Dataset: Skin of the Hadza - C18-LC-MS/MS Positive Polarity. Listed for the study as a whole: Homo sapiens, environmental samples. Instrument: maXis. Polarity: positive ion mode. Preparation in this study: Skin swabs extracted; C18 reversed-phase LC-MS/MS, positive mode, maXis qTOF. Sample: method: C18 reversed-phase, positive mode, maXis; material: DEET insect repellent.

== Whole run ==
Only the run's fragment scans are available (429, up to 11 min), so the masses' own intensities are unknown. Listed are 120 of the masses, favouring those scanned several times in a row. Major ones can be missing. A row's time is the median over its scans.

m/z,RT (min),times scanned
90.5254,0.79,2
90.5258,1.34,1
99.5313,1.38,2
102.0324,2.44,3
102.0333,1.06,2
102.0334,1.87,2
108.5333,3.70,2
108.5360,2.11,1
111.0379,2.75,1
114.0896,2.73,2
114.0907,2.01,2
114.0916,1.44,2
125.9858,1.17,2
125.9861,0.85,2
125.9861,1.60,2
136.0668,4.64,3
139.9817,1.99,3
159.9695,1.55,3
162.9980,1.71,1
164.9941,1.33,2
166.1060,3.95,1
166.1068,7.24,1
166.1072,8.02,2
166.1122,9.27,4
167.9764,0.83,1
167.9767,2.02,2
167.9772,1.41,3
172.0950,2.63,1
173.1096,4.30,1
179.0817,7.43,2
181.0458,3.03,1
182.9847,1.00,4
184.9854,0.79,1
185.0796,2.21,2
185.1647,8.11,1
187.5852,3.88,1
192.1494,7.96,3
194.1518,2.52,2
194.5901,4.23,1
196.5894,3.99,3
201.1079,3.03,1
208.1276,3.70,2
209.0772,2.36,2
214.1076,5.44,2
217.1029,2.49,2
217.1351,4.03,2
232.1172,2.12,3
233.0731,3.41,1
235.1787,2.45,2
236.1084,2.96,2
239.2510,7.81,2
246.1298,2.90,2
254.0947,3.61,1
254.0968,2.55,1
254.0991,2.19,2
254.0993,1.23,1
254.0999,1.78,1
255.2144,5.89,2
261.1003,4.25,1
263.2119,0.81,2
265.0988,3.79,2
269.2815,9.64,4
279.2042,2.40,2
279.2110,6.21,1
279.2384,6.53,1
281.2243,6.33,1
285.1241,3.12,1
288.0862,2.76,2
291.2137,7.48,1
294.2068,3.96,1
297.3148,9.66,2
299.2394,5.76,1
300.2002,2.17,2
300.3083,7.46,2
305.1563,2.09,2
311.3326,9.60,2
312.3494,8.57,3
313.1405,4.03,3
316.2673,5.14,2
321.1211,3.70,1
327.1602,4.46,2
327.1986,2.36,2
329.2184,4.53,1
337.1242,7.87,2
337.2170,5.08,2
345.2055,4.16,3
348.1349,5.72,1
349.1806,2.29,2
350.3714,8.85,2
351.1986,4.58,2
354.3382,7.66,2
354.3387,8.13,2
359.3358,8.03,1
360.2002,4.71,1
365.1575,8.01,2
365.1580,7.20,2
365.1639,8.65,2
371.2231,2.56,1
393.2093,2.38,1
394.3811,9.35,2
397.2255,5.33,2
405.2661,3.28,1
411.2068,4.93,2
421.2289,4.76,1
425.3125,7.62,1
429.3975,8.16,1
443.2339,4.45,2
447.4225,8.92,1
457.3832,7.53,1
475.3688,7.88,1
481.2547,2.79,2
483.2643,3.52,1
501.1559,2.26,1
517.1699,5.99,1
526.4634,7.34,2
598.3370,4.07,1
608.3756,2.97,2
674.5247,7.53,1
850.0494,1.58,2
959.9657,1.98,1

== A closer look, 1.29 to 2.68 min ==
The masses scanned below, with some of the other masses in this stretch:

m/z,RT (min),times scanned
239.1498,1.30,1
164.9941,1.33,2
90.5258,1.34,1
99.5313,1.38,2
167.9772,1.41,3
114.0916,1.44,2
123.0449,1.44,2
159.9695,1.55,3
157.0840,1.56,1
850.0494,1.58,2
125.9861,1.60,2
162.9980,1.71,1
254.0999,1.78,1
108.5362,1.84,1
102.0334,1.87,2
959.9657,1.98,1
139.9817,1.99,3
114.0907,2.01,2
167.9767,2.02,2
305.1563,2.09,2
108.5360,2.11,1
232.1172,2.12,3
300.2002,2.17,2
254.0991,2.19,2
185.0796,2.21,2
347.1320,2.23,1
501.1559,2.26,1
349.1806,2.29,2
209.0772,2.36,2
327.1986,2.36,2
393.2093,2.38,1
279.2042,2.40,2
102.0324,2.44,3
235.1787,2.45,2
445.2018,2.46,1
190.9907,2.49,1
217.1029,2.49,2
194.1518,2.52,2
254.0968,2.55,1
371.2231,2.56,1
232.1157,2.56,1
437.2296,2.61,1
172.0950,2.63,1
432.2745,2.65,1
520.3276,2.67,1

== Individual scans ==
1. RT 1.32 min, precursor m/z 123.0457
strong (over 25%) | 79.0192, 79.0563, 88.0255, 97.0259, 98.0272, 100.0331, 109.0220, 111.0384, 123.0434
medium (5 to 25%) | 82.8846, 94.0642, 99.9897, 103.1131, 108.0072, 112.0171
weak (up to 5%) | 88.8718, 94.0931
Losses from the precursor: CO2 to 79.0563. Fragments with one fitting formula: 79.0192 C5H3O+.

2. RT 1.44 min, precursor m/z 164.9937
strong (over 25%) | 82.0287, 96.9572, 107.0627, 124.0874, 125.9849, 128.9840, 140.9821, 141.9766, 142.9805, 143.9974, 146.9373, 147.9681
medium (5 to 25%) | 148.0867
Losses from the precursor: NH3 to 147.9681.

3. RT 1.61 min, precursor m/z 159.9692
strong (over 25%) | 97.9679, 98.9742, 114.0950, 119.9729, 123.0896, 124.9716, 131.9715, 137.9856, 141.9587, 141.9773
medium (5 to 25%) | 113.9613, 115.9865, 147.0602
Tentative composition C4H2NO4S+. A better scan would help confirm this.

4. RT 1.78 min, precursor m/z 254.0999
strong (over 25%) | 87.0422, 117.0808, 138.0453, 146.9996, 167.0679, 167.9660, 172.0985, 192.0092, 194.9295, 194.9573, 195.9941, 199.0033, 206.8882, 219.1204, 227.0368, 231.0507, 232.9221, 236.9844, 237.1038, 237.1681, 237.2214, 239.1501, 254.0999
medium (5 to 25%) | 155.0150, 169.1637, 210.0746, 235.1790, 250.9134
Tentative composition C10H17NNaO5+. Another ion of the same compound would help confirm this. Some main peaks are unassigned, so the spectrum may be mixed.

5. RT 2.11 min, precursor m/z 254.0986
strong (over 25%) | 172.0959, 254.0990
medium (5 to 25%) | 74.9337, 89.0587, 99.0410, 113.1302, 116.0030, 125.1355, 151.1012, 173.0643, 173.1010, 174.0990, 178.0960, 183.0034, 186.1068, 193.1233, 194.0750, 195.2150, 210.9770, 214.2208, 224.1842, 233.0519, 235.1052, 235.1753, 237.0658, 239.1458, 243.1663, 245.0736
Tentative composition C10H17NNaO5+. Another ion of the same compound would help confirm this. Some main peaks are unassigned, so the spectrum may be mixed.

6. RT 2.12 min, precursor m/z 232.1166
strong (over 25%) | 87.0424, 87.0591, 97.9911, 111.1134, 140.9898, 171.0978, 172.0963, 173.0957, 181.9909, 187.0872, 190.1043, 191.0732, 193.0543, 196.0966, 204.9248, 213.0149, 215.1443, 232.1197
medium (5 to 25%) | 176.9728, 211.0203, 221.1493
Tentative composition C10H18NO5+. A better scan would help confirm this. Some main peaks are unassigned, so the spectrum may be mixed.

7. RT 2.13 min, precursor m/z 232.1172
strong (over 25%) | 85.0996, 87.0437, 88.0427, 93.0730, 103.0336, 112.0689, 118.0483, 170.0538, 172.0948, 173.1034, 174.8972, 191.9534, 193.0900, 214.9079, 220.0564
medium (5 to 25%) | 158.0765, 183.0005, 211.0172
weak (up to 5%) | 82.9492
Tentative composition C10H18NO5+. A better scan would help confirm this. Some main peaks are unassigned, so the spectrum may be mixed.

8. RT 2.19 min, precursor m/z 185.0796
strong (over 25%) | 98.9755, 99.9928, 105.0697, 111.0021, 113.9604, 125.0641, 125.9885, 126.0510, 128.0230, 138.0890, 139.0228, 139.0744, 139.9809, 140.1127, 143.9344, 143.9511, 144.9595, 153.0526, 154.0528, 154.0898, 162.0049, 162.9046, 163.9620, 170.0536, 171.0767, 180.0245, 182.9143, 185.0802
Tentative composition C9H13O4+. This spectrum alone may not be enough to confirm it. Some main peaks are unassigned, so the spectrum may be mixed.

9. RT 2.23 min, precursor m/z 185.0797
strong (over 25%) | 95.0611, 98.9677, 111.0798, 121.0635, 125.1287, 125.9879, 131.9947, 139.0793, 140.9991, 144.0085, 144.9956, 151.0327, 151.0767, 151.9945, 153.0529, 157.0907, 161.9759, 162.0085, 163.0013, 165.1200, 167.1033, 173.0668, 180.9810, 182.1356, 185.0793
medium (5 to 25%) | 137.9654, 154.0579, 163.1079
Losses from the precursor: CH4O to 153.0529, CH2O2 + H2O to 121.0635, C2H2O3 to 111.0798. Fragments with one fitting formula: 95.0611 C5H7N2+.

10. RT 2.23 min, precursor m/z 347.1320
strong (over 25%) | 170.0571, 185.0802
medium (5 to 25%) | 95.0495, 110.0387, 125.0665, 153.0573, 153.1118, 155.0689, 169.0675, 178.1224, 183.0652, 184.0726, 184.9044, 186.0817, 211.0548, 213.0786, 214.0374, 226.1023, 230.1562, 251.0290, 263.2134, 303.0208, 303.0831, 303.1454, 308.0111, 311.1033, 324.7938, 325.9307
Tentative composition C15H23O9+. A better scan would help confirm this. Some main peaks are unassigned, so the spectrum may be mixed.

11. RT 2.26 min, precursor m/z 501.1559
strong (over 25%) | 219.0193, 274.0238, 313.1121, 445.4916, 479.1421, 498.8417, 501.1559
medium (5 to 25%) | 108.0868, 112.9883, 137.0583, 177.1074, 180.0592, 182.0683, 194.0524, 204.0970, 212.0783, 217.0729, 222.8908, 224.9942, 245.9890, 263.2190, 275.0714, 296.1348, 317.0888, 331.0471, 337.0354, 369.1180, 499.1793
Tentative composition C20H30NaO13+. This spectrum alone may not be enough to confirm it.

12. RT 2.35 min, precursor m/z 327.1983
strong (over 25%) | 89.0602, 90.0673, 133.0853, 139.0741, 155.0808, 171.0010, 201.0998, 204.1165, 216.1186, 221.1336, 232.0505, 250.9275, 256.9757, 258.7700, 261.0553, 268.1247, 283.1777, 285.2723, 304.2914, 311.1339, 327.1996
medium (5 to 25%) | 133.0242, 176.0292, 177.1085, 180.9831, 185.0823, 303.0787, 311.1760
Losses from the precursor: C3H9N to 268.1247. Fragments with one fitting formula: 89.0602 C4H9O2+.

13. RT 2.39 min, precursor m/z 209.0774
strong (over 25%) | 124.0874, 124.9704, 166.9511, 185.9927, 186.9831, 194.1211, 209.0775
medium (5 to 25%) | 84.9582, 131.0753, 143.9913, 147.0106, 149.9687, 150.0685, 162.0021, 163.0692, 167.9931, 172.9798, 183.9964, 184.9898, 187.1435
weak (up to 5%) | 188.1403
Tentative composition C9H14NaO4+. Another ion of the same compound would help confirm this. Some main peaks are unassigned, so the spectrum may be mixed.

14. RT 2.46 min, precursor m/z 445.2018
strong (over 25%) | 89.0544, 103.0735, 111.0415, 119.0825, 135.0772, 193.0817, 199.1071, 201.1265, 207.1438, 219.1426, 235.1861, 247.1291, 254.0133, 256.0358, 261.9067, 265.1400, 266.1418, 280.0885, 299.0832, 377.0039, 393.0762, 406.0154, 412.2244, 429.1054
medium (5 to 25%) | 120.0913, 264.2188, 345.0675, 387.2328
Losses from the precursor: C6H12O6 to 265.1400.

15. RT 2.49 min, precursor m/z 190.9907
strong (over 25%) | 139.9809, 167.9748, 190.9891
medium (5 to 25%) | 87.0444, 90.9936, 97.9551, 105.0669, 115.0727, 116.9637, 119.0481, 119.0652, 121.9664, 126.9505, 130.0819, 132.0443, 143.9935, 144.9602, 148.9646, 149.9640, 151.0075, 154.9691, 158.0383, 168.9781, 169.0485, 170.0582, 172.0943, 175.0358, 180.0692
Losses from the precursor: 2 H2O to 154.9691.

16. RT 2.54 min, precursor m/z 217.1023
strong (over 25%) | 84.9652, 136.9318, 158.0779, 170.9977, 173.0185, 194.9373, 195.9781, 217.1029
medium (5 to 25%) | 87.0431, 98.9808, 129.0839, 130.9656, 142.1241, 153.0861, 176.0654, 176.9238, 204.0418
Losses from the precursor: CH2O2 + H2O to 153.0861. Fragments with one fitting formula: 142.1241 C8H16NO+.

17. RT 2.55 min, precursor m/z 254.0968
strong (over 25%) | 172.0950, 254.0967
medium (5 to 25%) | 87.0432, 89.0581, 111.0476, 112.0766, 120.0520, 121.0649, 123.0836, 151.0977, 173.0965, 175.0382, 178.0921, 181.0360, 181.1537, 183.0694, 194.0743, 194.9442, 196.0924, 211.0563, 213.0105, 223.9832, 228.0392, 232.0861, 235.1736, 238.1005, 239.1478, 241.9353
Losses from the precursor: C2H4O2 to 194.0743. Fragments with one fitting formula: 87.0432 C4H7O2+.

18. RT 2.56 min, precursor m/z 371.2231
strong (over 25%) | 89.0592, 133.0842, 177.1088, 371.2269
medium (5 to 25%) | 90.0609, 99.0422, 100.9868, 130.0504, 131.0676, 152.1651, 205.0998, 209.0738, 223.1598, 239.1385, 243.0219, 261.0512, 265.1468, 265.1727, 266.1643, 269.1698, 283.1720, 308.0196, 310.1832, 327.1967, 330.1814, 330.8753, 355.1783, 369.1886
Fragments with one fitting formula: 130.0504 C5H8NO3+, 89.0592 C4H9O2+.

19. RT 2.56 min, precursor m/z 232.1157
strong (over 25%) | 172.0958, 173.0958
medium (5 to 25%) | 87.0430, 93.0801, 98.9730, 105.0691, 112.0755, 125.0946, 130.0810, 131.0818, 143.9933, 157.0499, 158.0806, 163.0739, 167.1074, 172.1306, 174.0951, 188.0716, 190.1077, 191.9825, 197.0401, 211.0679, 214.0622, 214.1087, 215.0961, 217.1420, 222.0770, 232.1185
Losses from the precursor: C2H4O2 to 172.0958. Fragments with one fitting formula: 87.0430 C4H7O2+.

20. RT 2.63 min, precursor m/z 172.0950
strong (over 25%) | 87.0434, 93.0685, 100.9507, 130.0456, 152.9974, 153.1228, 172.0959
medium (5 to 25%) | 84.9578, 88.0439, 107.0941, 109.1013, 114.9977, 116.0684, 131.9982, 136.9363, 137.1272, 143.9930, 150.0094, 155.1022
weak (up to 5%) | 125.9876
Fragments with one fitting formula: 87.0434 C4H7O2+.

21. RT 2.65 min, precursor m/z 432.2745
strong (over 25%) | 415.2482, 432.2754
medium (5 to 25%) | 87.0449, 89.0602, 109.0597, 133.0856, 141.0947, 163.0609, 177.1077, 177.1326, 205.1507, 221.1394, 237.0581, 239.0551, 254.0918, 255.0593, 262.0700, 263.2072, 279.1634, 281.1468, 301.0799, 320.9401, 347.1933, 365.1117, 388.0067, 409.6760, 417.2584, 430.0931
Losses from the precursor: NH3 to 415.2482. Fragments with one fitting formula: 89.0602 C4H9O2+, 87.0449 C4H7O2+.

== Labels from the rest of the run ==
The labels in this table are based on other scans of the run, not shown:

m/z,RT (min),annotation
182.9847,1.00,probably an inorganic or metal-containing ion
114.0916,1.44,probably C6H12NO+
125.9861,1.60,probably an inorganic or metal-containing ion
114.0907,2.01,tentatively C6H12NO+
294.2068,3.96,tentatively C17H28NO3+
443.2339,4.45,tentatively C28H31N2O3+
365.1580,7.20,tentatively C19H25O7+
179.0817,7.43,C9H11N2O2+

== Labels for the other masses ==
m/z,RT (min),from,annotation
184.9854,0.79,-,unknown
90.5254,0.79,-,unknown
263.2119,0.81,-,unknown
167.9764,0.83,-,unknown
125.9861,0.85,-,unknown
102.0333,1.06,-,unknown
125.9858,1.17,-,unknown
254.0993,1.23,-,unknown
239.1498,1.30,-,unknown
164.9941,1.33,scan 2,unknown
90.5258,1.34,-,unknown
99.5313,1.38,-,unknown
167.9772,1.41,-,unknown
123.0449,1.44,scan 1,unknown
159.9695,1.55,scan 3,tentatively C4H2NO4S+
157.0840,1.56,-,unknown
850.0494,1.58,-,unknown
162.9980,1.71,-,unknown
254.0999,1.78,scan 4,tentatively C10H17NNaO5+ (the spectrum may be mixed)
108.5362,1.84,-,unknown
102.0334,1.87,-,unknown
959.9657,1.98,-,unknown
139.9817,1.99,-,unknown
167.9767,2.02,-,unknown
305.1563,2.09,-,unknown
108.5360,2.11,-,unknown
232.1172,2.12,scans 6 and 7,tentatively C10H18NO5+ (the spectrum may be mixed)
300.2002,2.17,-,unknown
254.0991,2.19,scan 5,tentatively C10H17NNaO5+ (the spectrum may be mixed)
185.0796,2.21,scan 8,tentatively C9H13O4+ (the spectrum may be mixed)
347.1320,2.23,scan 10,tentatively C15H23O9+ (the spectrum may be mixed)
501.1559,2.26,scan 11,tentatively C20H30NaO13+
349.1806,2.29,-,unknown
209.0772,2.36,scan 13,tentatively C9H14NaO4+ (the spectrum may be mixed)
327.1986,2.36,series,"likely an ethoxylated polymer, one of a series 44.026 Da apart in neutral mass"
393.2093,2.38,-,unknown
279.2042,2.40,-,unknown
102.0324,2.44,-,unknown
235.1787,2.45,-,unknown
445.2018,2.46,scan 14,unknown
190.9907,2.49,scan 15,unknown
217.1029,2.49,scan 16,unknown
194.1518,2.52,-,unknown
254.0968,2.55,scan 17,unknown
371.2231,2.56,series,"likely an ethoxylated polymer, one of a series 44.026 Da apart in neutral mass"
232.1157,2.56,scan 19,unknown
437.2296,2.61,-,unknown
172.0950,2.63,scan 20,unknown
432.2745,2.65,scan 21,unknown
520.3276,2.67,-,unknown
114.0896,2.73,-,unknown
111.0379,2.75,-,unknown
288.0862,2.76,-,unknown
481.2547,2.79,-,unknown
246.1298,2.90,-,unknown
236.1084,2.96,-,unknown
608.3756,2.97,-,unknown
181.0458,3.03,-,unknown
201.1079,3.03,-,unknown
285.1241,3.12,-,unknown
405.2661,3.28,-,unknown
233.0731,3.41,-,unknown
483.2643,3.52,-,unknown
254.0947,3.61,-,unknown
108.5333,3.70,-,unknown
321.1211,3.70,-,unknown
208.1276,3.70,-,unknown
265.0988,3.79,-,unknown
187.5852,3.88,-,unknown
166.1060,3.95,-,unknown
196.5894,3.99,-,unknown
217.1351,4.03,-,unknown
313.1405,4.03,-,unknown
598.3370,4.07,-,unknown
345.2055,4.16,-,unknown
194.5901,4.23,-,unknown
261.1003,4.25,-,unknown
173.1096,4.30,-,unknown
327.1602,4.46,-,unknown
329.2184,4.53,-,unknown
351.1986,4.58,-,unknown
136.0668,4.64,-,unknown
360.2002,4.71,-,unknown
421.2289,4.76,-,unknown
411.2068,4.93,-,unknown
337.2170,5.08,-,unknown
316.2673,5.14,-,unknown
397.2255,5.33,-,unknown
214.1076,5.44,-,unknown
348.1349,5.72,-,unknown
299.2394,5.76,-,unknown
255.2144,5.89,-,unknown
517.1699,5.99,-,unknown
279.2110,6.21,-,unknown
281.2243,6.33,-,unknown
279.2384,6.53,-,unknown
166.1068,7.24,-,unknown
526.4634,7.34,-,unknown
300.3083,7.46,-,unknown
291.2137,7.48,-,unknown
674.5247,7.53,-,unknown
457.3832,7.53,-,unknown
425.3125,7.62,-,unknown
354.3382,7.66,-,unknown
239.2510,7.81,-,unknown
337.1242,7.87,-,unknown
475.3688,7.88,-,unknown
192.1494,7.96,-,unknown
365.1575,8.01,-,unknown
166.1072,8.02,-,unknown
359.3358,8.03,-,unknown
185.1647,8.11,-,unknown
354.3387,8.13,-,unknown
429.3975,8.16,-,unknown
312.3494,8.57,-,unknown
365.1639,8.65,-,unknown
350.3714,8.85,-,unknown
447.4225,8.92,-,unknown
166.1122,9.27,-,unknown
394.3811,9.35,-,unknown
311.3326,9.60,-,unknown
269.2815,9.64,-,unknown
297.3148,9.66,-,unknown